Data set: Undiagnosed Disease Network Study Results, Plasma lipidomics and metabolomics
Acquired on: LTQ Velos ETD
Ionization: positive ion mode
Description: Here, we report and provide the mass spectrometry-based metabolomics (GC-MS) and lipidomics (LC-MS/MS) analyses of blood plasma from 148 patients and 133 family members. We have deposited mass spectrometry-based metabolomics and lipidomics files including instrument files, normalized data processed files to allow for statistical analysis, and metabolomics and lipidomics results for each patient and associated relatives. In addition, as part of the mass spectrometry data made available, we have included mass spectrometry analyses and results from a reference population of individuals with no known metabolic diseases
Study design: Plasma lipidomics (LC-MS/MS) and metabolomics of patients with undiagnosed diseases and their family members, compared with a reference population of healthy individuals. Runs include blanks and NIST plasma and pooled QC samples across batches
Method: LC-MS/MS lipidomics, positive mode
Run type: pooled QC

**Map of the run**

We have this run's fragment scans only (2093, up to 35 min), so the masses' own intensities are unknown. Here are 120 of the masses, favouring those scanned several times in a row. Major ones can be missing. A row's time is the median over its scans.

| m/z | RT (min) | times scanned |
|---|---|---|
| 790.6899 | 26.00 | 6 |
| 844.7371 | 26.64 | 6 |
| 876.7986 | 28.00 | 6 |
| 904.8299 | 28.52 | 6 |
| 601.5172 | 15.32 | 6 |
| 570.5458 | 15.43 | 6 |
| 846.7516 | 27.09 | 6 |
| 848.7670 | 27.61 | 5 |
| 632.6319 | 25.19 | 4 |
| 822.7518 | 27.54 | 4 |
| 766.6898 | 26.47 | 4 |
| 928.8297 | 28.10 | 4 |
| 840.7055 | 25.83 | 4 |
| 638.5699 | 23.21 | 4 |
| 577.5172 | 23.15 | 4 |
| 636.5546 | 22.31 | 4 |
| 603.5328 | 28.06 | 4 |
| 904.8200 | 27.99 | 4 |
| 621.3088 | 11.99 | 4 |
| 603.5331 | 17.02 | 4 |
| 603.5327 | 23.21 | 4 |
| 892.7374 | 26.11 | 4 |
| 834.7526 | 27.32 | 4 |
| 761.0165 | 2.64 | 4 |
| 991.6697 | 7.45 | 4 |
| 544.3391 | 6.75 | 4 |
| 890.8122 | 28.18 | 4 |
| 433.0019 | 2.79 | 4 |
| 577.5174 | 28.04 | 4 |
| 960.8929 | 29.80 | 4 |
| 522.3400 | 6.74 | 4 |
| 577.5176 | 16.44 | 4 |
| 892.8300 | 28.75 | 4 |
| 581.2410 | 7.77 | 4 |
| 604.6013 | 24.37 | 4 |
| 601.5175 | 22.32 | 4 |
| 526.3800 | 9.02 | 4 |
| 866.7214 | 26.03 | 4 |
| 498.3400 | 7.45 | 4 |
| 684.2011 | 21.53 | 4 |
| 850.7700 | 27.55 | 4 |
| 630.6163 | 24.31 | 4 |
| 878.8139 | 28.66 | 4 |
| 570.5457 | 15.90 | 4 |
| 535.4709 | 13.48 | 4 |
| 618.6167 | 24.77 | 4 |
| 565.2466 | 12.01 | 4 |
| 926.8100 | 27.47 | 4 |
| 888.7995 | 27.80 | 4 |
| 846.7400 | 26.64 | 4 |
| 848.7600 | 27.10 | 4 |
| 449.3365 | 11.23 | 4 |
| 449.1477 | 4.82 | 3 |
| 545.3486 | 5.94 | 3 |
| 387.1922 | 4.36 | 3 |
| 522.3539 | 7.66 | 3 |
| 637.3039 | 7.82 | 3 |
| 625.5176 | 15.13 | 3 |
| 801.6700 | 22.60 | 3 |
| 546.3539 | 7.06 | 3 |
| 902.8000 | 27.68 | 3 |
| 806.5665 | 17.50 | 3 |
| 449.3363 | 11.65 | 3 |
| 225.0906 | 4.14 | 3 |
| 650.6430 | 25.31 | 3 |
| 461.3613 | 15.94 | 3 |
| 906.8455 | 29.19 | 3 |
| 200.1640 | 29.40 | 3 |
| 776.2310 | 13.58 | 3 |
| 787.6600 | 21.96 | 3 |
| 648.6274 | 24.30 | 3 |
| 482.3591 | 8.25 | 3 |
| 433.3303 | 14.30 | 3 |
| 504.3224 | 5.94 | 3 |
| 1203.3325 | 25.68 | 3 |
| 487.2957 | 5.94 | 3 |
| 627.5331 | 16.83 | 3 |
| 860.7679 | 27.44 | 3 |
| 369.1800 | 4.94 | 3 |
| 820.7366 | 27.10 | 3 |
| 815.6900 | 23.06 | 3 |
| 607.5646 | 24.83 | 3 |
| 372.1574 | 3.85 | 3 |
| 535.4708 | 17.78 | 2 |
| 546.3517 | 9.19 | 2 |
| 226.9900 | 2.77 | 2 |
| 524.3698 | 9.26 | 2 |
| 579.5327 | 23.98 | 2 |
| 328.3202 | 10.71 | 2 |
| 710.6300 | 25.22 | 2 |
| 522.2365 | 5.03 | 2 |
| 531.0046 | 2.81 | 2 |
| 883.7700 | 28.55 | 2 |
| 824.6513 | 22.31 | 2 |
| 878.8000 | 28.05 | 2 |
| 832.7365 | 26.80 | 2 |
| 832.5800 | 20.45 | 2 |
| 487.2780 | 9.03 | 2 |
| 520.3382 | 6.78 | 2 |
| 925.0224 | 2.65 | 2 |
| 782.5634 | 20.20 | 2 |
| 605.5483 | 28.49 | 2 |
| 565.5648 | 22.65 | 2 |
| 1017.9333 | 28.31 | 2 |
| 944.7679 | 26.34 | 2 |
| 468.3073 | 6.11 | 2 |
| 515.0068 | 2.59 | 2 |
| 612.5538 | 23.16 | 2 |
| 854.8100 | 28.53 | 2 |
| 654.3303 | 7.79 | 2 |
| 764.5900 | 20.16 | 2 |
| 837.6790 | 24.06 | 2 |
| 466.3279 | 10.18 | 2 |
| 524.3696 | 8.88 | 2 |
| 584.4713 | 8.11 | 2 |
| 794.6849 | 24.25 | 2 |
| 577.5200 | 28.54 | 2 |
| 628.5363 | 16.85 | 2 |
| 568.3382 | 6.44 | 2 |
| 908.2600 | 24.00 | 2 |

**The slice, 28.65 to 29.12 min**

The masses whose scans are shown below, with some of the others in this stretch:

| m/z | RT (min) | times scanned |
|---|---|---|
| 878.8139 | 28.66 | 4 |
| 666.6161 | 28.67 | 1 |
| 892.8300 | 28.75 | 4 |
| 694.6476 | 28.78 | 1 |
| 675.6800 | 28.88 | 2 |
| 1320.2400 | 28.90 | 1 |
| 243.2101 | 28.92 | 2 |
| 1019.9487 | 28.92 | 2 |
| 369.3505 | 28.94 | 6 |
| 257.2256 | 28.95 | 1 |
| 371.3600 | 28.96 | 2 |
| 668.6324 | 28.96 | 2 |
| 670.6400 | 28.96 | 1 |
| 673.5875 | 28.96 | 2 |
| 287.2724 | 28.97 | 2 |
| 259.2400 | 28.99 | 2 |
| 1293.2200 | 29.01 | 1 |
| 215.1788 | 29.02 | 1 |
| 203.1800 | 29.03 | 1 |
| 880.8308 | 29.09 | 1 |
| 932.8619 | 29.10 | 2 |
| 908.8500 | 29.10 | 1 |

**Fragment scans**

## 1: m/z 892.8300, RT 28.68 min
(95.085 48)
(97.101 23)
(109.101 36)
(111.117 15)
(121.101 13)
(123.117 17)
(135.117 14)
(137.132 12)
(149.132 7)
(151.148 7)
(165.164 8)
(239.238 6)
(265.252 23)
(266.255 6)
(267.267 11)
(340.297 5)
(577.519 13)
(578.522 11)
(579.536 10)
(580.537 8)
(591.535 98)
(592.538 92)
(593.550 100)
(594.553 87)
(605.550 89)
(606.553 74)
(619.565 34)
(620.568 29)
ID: [M+NH4]+ of TG 53:1, C56H106O6 (rule-based lipid annotation). Only the total of carbons and double bonds is known.
Peak assignments:
619.565: C40H75O4+
605.550: C39H73O4+
593.550: C38H73O4+
591.535: C38H71O4+
579.536: C37H71O4+
577.519: C37H69O4+
265.252: C18H33O+
165.164: C12H21+
151.148: C11H19+
149.132: C11H17+
137.132: C10H17+
135.117: C10H15+
123.117: C9H15+
121.101: C9H13+
111.117: C8H15+
109.101: C8H13+
97.101: C7H13+
95.085: C7H11+

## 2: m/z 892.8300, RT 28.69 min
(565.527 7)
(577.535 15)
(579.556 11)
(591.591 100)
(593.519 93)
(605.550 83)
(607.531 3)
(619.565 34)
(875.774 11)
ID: Composition C56H110NO6+; not identified further. This scan alone may not settle the call.

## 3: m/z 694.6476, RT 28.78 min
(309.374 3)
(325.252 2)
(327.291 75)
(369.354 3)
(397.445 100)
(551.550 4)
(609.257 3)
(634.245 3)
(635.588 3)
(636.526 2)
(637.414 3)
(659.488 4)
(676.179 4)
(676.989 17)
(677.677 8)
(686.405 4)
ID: Best ion formula, uncertain: C47H84NO2+. Much of the strong signal is not assigned to this ion.

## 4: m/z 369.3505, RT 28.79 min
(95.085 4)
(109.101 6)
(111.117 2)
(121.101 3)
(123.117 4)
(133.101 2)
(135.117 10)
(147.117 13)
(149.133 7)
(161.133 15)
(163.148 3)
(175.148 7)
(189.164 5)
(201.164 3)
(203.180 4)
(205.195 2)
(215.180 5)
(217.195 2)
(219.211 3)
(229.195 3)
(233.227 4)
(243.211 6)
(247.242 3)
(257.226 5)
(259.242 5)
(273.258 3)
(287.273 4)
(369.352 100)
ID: Composition C27H45+; not identified further. Confidence 1.00. Class: Steroids and steroid derivatives.
Peak assignments:
369.352: precursor
287.273: C21H35+ (loss of C6H10)
273.258: C20H33+ (loss of C7H12)
259.242: C19H31+ (loss of C8H14)
257.226: C19H29+ (loss of C8H16)
247.242: C18H31+ (loss of C9H14)
243.211: C18H27+ (loss of C9H18)
233.227: C17H29+ (loss of C10H16)
229.195: C17H25+ (loss of C10H20)
219.211: C16H27+ (loss of C11H18)
217.195: C16H25+ (loss of C11H20)
215.180: C16H23+ (loss of C11H22)
205.195: C15H25+ (loss of C12H20)
203.180: C15H23+ (loss of C12H22)
201.164: C15H21+ (loss of C12H24)
189.164: C14H21+ (loss of C13H24)
175.148: C13H19+ (loss of C14H26)
163.148: C12H19+
161.133: C12H17+
149.133: C11H17+
147.117: C11H15+
135.117: C10H15+
133.101: C10H13+
123.117: C9H15+
121.101: C9H13+
111.117: C8H15+
109.101: C8H13+
95.085: C7H11+

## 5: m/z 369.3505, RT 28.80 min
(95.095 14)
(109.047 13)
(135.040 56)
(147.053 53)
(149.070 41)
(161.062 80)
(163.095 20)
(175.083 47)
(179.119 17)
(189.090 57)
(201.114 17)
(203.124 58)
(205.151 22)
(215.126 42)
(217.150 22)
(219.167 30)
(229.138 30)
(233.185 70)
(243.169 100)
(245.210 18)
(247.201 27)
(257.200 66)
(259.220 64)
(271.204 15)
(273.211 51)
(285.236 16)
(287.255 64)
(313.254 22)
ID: Composition C27H45+; not identified further. This scan alone may not settle the call. Much of the strong signal is not assigned to this ion.

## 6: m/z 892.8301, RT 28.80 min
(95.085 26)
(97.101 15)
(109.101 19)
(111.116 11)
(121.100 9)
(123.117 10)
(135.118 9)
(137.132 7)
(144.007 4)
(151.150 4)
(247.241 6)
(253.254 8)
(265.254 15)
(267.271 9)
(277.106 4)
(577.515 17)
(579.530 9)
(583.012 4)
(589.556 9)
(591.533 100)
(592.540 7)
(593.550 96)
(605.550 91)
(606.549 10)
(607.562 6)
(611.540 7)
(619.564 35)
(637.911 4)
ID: triacylglycerol; TG 53:1; C56H106O6; [M+NH4]+.
Peak assignments:
619.564: C40H75O4+
605.550: C39H73O4+
593.550: C38H73O4+
591.533: C38H71O4+
589.556: C39H73O3+
247.241: C18H31+
137.132: C10H17+
135.118: C10H15+
123.117: C9H15+
121.100: C9H13+
111.116: C8H15+
109.101: C8H13+
97.101: C7H13+
95.085: C7H11+

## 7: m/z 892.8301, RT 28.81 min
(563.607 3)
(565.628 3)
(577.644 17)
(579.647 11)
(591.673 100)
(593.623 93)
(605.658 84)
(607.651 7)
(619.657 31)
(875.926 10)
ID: Best ion formula, uncertain: C56H110NO6+. Confidence 0.70.
Peak assignments:
605.658: C42H85O+
593.623: C40H81O2+

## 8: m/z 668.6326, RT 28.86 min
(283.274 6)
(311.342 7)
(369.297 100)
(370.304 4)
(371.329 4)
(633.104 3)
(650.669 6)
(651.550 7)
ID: Composition C45H82NO2+; not identified further. This scan alone may not settle the call. Much of the strong signal is not assigned to this ion.

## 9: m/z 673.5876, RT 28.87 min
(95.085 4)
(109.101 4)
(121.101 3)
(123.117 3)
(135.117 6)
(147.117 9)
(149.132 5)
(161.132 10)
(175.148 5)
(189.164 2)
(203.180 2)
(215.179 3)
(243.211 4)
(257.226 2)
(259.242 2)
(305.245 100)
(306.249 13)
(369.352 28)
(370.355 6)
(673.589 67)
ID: Likely formula C45H78O2 ([M+Na]+, ion C45H78NaO2+). Confidence 0.97. Class: Steroids and steroid derivatives.
Peak assignments:
673.589: precursor
369.352: C27H45+
305.245: C18H34NaO2+
175.148: C13H19+
161.132: C12H17+
149.132: C11H17+
147.117: C11H15+
135.117: C10H15+
109.101: C8H13+

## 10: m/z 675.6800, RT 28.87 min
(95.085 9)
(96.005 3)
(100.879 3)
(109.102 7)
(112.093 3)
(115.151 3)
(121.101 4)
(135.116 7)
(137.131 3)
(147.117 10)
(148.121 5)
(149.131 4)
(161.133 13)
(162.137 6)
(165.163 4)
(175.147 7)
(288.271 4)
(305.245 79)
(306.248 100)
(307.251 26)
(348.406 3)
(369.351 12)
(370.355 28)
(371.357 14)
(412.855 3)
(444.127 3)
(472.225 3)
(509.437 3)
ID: Small ions: 161.133 C12H17+, 147.117 C11H15+, 135.116 C10H15+, 109.102 C8H13+, 95.085 C7H11+. Formula: undetermined. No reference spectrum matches.

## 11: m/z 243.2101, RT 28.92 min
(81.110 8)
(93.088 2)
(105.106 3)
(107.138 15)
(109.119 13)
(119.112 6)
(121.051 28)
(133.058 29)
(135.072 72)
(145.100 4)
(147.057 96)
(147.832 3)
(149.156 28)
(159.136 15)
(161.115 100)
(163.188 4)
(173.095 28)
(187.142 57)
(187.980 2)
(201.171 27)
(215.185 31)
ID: Composition C18H27+; not identified further. This scan alone may not settle the call. Much of the strong signal is not assigned to this ion.

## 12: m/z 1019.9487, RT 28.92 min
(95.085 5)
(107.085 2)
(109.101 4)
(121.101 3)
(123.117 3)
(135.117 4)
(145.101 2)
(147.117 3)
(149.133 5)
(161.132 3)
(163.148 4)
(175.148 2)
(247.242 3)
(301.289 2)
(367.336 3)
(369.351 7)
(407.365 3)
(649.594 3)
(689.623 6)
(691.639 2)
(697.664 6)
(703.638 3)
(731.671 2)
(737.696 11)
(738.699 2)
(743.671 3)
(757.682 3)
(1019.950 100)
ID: Best ion formula, uncertain: C72H123O2+. This scan alone may not settle the call. Confidence 0.69.
Peak assignments:
1019.950: precursor
743.671: C52H87O2+
737.696: C54H89+
731.671: C51H87O2+
703.638: C49H83O2+
697.664: C51H85+
691.639: C48H83O2+
689.623: C48H81O2+
649.594: C45H77O2+
369.351: C27H45+
367.336: C27H43+
301.289: C22H37+
247.242: C18H31+
175.148: C13H19+
163.148: C12H19+
161.132: C12H17+
149.133: C11H17+
147.117: C11H15+
145.101: C11H13+
135.117: C10H15+
123.117: C9H15+
121.101: C9H13+
109.101: C8H13+
107.085: C8H11+
95.085: C7H11+
Ranked candidates for C72H122O2 [M+H]+:
CC(C)CCCC(C)C1CCC2C3CC=C4CC(CCCCCCCCC=CCCCCCCCC(=O)OC5CCC6(C)C(=CCC7C6CCC6(C)C(C(C)CCCC(C)C)CCC76)C5)CCC4(C)C3CCC12C: 0.25
other: 0.75

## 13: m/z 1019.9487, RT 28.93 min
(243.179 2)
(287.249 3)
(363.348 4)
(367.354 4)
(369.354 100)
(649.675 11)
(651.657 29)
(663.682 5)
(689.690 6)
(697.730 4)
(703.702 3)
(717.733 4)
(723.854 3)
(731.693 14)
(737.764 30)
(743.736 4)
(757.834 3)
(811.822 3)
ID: Best ion formula, uncertain: C72H123O2+. This scan alone may not settle the call.

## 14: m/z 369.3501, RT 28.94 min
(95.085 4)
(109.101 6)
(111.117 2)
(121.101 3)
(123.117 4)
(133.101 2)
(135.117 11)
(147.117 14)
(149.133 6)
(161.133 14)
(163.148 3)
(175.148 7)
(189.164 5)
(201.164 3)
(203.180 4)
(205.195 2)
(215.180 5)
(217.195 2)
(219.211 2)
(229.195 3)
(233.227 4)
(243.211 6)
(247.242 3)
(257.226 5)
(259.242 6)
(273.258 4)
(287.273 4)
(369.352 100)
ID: Composition C27H45+; not identified further. Confidence 1.00. Class: Steroids and steroid derivatives.
Peak assignments:
369.352: precursor
287.273: C21H35+ (loss of C6H10)
273.258: C20H33+ (loss of C7H12)
259.242: C19H31+ (loss of C8H14)
257.226: C19H29+ (loss of C8H16)
247.242: C18H31+ (loss of C9H14)
243.211: C18H27+ (loss of C9H18)
233.227: C17H29+ (loss of C10H16)
229.195: C17H25+ (loss of C10H20)
219.211: C16H27+ (loss of C11H18)
217.195: C16H25+ (loss of C11H20)
215.180: C16H23+ (loss of C11H22)
205.195: C15H25+ (loss of C12H20)
203.180: C15H23+ (loss of C12H22)
201.164: C15H21+ (loss of C12H24)
189.164: C14H21+ (loss of C13H24)
175.148: C13H19+ (loss of C14H26)
163.148: C12H19+
161.133: C12H17+
149.133: C11H17+
147.117: C11H15+
135.117: C10H15+
133.101: C10H13+
123.117: C9H15+
121.101: C9H13+
111.117: C8H15+
109.101: C8H13+
95.085: C7H11+

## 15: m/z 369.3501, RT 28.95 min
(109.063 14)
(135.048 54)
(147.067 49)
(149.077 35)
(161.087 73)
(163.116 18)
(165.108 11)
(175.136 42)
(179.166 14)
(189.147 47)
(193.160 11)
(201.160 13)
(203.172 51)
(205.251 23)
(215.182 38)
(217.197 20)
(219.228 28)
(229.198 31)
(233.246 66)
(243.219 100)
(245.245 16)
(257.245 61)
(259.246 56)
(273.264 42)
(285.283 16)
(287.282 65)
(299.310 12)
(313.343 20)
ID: Composition C27H45+; not identified further. This scan alone may not settle the call. Much of the strong signal is not assigned to this ion.

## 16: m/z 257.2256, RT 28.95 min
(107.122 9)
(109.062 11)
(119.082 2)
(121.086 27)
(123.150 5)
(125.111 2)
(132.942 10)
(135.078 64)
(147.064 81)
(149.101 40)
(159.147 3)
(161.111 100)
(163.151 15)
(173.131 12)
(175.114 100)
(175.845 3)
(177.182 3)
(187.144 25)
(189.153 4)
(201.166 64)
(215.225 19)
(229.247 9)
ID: Composition C19H29+; not identified further. This scan alone may not settle the call. Much of the strong signal is not assigned to this ion.

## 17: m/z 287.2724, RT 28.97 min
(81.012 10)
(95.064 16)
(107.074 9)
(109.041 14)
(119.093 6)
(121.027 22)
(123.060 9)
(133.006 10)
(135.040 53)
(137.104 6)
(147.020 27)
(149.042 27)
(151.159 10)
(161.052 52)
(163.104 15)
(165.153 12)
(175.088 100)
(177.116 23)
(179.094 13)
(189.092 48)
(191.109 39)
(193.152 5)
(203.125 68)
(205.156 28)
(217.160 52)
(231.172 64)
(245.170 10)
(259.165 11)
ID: Composition C21H35+; not identified further. This scan alone may not settle the call. Much of the strong signal is not assigned to this ion.

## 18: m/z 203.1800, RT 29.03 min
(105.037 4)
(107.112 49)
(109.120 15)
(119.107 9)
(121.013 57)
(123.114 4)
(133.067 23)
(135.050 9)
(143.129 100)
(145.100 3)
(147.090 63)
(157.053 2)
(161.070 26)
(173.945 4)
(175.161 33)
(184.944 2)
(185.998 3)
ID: Formula: undetermined. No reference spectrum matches.

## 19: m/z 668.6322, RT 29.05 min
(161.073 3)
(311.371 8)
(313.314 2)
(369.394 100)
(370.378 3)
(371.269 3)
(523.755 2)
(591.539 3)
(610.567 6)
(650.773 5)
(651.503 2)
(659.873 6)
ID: Appears at about the same time as scan 9, and the two masses fit one molecule, C45H78O2, as [M+Na]+ there and [M+NH4]+ here. That would make the ion C45H82NO2+.

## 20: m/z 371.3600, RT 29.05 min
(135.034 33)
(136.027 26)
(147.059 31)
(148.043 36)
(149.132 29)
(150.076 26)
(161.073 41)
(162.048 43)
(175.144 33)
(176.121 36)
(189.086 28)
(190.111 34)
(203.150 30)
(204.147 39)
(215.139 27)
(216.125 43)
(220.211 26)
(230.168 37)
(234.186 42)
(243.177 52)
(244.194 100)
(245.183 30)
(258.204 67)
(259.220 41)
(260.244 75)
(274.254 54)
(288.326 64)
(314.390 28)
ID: Small ions: 150.076 C5H12NO4+. Formula: undetermined. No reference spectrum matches.

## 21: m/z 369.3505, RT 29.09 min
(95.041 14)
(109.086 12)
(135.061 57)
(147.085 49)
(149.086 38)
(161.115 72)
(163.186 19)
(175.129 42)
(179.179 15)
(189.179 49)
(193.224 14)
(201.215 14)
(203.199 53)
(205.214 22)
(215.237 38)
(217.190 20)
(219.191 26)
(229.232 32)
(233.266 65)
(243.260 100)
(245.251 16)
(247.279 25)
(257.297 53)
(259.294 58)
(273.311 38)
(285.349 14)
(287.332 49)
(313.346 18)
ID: Composition C27H45+; not identified further. This scan alone may not settle the call. Much of the strong signal is not assigned to this ion.

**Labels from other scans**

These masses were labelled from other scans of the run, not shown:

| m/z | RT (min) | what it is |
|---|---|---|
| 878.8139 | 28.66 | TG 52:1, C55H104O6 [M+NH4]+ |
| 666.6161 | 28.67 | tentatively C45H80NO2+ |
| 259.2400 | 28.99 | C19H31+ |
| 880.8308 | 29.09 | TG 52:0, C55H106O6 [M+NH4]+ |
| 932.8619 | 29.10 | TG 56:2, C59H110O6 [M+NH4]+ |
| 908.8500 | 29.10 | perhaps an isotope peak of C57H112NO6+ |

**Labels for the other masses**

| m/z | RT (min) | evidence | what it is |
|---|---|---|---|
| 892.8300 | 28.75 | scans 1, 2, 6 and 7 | TG 53:1, C56H106O6 [M+NH4]+ |
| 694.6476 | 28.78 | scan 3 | tentatively C47H84NO2+ (the spectrum may be mixed) |
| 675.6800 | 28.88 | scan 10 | unknown |
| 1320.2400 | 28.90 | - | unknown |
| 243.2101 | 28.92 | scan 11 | probably C18H27+ (the spectrum may be mixed) |
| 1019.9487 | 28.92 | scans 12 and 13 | tentatively C72H123O2+ |
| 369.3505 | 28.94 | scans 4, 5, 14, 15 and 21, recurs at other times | C27H45+ (perhaps background, or a peak's tail) |
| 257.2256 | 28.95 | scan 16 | probably C19H29+ (the spectrum may be mixed) |
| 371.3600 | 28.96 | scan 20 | unknown |
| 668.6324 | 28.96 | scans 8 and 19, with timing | probably [M+NH4]+ of the molecule that gives 673.5875 (C45H78O2) |
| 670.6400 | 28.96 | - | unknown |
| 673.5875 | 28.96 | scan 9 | probably C45H78O2 [M+Na]+ |
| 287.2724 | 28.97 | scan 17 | probably C21H35+ (the spectrum may be mixed) |
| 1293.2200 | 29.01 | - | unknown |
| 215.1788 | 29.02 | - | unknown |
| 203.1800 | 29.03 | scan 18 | unknown |

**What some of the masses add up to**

- At 28.96 min, 2 masses probably come from one molecule, C45H78O2: 673.5875 [M+Na]+ and 668.6324 [M+NH4]+.